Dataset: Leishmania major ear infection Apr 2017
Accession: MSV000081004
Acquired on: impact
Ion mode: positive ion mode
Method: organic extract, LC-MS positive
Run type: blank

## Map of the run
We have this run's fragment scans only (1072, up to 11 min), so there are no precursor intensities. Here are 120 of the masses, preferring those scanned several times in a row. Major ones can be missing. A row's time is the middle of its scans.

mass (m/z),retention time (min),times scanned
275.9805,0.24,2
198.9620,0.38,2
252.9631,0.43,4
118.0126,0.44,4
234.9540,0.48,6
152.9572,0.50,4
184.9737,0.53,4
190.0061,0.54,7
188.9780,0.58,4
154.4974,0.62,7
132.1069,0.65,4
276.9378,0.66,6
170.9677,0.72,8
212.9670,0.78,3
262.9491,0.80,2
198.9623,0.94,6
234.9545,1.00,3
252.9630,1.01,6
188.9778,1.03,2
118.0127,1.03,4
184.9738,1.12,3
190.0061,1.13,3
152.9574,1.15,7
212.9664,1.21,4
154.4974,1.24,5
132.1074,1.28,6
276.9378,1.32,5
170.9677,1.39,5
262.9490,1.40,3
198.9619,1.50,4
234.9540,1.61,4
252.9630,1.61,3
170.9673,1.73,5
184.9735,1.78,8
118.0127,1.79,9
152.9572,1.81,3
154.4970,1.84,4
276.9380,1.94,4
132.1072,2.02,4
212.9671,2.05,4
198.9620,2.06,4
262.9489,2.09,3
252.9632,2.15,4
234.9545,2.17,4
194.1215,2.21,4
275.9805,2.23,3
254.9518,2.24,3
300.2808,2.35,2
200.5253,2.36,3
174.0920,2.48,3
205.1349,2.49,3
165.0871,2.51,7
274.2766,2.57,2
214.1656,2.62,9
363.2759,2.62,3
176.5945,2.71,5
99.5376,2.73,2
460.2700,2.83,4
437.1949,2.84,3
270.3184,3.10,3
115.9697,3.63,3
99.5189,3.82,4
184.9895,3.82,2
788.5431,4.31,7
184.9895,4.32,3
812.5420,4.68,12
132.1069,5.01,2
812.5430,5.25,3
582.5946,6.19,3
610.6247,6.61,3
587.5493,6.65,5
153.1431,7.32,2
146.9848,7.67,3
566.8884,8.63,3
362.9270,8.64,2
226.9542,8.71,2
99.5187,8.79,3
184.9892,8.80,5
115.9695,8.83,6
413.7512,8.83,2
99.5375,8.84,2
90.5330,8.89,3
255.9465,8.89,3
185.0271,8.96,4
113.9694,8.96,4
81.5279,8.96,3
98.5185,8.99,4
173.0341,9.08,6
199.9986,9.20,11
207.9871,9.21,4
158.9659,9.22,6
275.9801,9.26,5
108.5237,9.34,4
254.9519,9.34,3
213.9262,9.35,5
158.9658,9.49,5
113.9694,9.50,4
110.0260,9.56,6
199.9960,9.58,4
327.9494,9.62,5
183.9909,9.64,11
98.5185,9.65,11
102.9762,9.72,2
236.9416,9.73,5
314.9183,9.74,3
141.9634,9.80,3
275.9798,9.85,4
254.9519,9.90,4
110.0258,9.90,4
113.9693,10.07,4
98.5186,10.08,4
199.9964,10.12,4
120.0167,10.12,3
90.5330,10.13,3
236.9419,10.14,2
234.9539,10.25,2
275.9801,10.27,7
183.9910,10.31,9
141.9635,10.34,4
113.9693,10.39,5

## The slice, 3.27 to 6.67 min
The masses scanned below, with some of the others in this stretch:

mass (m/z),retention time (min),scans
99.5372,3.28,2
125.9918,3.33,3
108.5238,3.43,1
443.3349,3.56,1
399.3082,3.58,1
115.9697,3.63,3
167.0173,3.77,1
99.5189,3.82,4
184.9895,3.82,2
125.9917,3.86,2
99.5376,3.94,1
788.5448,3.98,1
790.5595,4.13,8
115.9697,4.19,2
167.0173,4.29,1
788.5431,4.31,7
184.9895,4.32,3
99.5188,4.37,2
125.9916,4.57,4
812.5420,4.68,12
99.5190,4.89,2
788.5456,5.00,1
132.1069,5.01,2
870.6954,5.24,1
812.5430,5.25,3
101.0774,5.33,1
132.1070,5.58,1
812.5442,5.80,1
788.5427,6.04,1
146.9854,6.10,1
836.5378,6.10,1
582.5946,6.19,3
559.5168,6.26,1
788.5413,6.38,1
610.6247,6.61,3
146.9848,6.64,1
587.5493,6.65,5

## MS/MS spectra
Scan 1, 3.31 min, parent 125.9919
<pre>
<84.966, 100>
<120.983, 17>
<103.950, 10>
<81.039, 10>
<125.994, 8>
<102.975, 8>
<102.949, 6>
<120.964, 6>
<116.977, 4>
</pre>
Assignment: Likely inorganic or metal-containing ion.

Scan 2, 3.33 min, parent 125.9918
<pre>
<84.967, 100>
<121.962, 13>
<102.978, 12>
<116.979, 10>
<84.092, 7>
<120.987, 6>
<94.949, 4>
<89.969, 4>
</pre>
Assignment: Likely inorganic or metal-containing ion.

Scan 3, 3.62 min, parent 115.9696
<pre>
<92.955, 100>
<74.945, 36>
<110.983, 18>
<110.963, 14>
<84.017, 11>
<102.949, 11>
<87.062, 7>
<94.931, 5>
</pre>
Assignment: Likely inorganic or metal-containing ion.

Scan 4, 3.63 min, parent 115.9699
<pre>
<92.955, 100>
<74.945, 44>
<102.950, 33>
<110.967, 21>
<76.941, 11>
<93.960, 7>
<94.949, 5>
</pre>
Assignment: Likely inorganic or metal-containing ion.

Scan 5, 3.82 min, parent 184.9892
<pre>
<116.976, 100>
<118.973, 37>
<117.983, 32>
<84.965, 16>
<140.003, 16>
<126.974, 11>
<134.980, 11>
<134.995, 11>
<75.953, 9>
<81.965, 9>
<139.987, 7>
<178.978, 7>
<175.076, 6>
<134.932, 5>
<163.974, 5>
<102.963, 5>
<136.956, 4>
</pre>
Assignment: Likely inorganic or metal-containing ion.

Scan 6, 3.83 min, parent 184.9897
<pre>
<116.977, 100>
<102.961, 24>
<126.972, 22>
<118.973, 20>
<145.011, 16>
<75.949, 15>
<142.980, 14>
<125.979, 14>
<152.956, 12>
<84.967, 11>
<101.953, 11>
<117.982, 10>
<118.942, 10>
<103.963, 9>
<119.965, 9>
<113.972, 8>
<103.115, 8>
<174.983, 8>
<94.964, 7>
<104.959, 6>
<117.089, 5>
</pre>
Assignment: Likely inorganic or metal-containing ion. A better scan would help confirm this.

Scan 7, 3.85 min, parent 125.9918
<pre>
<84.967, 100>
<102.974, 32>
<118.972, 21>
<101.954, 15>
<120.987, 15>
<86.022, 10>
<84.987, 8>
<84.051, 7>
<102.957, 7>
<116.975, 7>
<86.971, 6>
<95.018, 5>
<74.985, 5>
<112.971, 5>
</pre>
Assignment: Likely inorganic or metal-containing ion.

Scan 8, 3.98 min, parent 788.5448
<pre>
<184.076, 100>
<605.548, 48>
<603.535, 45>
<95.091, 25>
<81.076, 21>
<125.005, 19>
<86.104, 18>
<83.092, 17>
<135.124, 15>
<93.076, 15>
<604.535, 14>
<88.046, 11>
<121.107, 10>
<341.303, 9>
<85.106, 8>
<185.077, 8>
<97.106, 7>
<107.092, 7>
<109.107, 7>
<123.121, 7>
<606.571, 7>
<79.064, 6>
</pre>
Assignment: PS 36:2, C42H78NO10P, [M+H]+; phosphatidylserine by its class-specific fragments.
Peak formulas, by exact mass:
- 604.535 C38H70NO4+
- 603.535 C39H71O4+

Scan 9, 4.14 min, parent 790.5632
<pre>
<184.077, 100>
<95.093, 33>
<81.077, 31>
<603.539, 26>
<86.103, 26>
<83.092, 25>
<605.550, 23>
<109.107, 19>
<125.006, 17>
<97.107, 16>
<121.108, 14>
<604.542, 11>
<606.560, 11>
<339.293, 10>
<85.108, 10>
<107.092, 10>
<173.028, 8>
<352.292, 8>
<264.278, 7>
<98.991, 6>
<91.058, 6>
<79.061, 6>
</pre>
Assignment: Likely the lipid PC 34:2;O2 (C42H80NO10P, [M+H]+).

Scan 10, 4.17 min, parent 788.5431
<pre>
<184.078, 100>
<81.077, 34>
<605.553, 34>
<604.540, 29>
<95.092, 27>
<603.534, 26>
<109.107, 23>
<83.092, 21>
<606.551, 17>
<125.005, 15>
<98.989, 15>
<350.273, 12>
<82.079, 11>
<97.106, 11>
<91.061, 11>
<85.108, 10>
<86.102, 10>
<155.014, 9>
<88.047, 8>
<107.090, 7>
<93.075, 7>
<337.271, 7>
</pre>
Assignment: C42H79NO10P+; most likely C42H78NO10P as [M+H]+. No structure assigned. Likely class: Glycerophospholipids.
Peak formulas, by exact mass:
- 606.551 C38H72NO4+
- 605.553 C39H73O4+
- 604.540 C35H75NO4P+
- 350.273 C21H36NO3+
- 184.078 C12H10NO+

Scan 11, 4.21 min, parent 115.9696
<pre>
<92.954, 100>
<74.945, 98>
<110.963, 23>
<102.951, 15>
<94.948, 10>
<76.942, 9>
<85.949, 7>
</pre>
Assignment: Likely inorganic or metal-containing ion.

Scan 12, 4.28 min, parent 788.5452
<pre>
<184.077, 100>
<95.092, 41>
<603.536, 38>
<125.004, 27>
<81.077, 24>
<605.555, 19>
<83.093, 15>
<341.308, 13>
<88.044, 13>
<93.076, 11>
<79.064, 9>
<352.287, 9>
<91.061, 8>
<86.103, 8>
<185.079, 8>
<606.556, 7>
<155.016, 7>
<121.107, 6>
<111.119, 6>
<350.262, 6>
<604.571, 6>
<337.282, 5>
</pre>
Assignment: Level 3: PS 36:2 | C42H78NO10P | [M+H]+.
Peak formulas, by exact mass:
- 605.555 C39H73O4+
- 604.571 C39H74NO3+
- 603.536 C39H71O4+
- 352.287 C21H38NO3+
- 341.308 C21H41O3+
- 184.077 C12H10NO+

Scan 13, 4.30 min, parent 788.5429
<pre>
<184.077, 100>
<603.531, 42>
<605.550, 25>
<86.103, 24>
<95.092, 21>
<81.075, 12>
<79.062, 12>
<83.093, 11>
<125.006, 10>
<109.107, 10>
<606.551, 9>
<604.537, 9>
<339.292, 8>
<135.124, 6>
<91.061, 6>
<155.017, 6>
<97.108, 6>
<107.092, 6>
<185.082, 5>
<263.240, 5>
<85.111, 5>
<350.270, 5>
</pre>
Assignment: Fragments are those of a phosphatidylserine. Mass fits PS 36:2, C42H78NO10P, as [M+H]+. Sum composition; the individual chains are not resolved.
Peak formulas, by exact mass:
- 350.270 C21H36NO3+
- 339.292 C21H39O3+
- 263.240 C18H31O+
- 184.077 C12H10NO+

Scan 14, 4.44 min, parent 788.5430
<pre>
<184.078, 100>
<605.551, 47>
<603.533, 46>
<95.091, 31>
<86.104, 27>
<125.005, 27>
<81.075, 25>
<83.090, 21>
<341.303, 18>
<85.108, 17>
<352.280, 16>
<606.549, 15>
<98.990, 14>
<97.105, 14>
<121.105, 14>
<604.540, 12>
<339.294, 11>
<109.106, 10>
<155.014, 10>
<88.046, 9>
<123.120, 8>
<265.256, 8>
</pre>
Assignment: Fragments are those of a phosphatidylserine. Mass fits PS 36:2, C42H78NO10P, as [M+H]+.
Peak formulas, by exact mass:
- 606.549 C38H72NO4+
- 605.551 C39H73O4+
- 265.256 C18H33O+

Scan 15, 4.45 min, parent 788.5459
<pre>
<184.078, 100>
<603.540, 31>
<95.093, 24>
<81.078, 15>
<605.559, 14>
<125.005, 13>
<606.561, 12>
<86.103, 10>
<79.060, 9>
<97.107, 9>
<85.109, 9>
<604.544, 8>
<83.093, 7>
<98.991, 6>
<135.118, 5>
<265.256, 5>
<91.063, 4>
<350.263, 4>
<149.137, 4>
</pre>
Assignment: Lipid: PS 36:2 (C42H78NO10P, [M+H]+).
Peak formulas, by exact mass:
- 603.540 C39H71O4+
- 265.256 C18H33O+
- 184.078 C12H10NO+
- 135.118 C10H15+

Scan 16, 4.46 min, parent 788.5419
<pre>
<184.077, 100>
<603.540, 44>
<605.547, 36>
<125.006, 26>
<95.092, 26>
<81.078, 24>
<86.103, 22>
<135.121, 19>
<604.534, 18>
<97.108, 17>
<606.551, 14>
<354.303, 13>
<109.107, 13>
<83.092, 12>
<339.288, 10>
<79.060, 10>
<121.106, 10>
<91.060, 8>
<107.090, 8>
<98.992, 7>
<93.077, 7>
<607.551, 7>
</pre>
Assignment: Lipid: PS 36:2 (C42H78NO10P, [M+H]+).
Peak formulas, by exact mass:
- 604.534 C38H70NO4+
- 603.540 C39H71O4+
- 354.303 C21H40NO3+
- 339.288 C21H39O3+
- 184.077 C12H10NO+

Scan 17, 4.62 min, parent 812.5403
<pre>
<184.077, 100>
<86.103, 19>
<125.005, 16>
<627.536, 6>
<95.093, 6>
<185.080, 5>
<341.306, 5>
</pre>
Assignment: C44H79NO10P+; most likely C44H78NO10P as [M+H]+. No structure assigned. Likely class: Glycerophospholipids.
Peak formulas, by exact mass:
- 627.536 C41H71O4+
- 341.306 C21H41O3+
- 184.077 C12H10NO+

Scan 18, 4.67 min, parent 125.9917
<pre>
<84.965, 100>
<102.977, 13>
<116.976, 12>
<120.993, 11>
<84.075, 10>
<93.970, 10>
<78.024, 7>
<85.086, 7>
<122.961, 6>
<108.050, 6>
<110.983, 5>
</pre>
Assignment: Likely inorganic or metal-containing ion.

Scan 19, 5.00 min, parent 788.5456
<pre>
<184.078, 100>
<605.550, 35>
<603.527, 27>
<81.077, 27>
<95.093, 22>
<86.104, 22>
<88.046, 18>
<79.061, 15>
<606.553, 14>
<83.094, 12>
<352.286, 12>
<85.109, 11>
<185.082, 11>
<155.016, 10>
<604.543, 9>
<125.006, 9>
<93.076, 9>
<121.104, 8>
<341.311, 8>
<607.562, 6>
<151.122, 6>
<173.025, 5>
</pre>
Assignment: Best ion formula, uncertain: C42H79NO10P+. Likely class: Glycerophospholipids.
Peak formulas, by exact mass:
- 604.543 C35H75NO4P+
- 352.286 C21H38NO3+
- 184.078 C12H10NO+

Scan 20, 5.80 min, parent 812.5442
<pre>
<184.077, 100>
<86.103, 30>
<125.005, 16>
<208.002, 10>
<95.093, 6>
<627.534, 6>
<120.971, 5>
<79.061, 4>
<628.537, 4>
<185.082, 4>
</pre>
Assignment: Likely the lipid PC 36:5;O2 (C44H78NO10P, [M+H]+).
Peak formulas, by exact mass:
- 208.002 C5H7NO6P+
- 184.077 C12H10NO+

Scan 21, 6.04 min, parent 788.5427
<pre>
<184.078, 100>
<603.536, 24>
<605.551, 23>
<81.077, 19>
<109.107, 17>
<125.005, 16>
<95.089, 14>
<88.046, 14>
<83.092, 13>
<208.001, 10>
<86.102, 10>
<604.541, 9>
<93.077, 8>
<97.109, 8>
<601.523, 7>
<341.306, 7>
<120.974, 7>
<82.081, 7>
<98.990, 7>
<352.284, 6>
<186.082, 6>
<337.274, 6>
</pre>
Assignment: Ion formula C42H79NO10P+; adduct and structure open. Likely class: Glycerophospholipids.
Peak formulas, by exact mass:
- 605.551 C39H73O4+
- 603.536 C39H71O4+
- 601.523 C39H69O4+
- 352.284 C21H38NO3+
- 341.306 C21H41O3+
- 337.274 C21H37O3+
- 208.001 C5H7NO6P+
- 184.078 C12H10NO+

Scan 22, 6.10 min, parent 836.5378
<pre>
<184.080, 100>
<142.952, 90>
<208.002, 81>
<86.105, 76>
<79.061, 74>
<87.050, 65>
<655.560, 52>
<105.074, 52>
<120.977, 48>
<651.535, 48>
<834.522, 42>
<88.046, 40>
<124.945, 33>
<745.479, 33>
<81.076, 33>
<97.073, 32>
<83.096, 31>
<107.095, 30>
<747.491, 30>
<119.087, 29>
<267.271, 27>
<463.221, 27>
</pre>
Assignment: Losses from the precursor: C3H9NO2 to 745.479. Formula: undetermined. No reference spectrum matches.

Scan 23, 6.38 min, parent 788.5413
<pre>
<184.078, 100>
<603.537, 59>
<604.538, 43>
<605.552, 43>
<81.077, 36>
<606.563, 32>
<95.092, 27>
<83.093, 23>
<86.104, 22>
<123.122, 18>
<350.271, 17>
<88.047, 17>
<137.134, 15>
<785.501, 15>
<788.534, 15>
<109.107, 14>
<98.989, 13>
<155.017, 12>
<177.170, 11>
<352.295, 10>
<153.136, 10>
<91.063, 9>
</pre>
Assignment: [M+H]+ of PS 36:2, C42H78NO10P (rule-based lipid annotation). Sum composition; the individual chains are not resolved.
Peak formulas, by exact mass:
- 605.552 C39H73O4+
- 603.537 C39H71O4+
- 350.271 C21H36NO3+
- 184.078 C12H10NO+
- 137.134 C10H17+

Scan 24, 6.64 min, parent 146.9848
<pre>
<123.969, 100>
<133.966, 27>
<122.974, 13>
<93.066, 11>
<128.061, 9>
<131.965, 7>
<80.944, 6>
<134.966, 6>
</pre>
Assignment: Likely inorganic or metal-containing ion.

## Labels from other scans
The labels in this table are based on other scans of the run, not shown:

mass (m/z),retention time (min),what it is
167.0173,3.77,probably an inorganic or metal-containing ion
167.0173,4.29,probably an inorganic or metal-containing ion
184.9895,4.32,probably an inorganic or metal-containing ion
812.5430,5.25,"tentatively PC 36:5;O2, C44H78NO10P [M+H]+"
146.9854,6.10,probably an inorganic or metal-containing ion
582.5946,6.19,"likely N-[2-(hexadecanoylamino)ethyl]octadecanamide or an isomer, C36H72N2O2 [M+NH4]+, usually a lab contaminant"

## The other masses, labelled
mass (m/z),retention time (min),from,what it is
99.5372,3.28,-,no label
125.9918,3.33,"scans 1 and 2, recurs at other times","probably an inorganic or metal-containing ion (perhaps background, or a peak's tail)"
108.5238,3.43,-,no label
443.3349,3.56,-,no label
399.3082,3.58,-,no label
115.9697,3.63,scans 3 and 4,probably an inorganic or metal-containing ion
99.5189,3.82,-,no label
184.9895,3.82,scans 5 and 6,probably an inorganic or metal-containing ion
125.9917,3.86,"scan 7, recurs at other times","probably an inorganic or metal-containing ion (perhaps background, or a peak's tail)"
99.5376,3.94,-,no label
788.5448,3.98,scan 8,"PS 36:2, C42H78NO10P [M+H]+"
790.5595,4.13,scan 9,"likely PC 34:2;O2, C42H80NO10P [M+H]+"
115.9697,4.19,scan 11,probably an inorganic or metal-containing ion
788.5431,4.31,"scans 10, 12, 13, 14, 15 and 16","PS 36:2, C42H78NO10P [M+H]+"
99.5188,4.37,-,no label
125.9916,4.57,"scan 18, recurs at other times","probably an inorganic or metal-containing ion (perhaps background, or a peak's tail)"
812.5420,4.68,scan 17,probably C44H78NO10P [M+H]+
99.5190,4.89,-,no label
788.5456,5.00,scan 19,tentatively C42H79NO10P+
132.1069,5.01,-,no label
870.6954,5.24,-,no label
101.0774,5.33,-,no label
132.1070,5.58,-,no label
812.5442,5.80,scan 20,"likely PC 36:5;O2, C44H78NO10P [M+H]+"
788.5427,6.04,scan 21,C42H79NO10P+
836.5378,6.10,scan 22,no label
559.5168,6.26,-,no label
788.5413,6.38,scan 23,"PS 36:2, C42H78NO10P [M+H]+"
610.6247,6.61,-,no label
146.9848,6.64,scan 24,probably an inorganic or metal-containing ion
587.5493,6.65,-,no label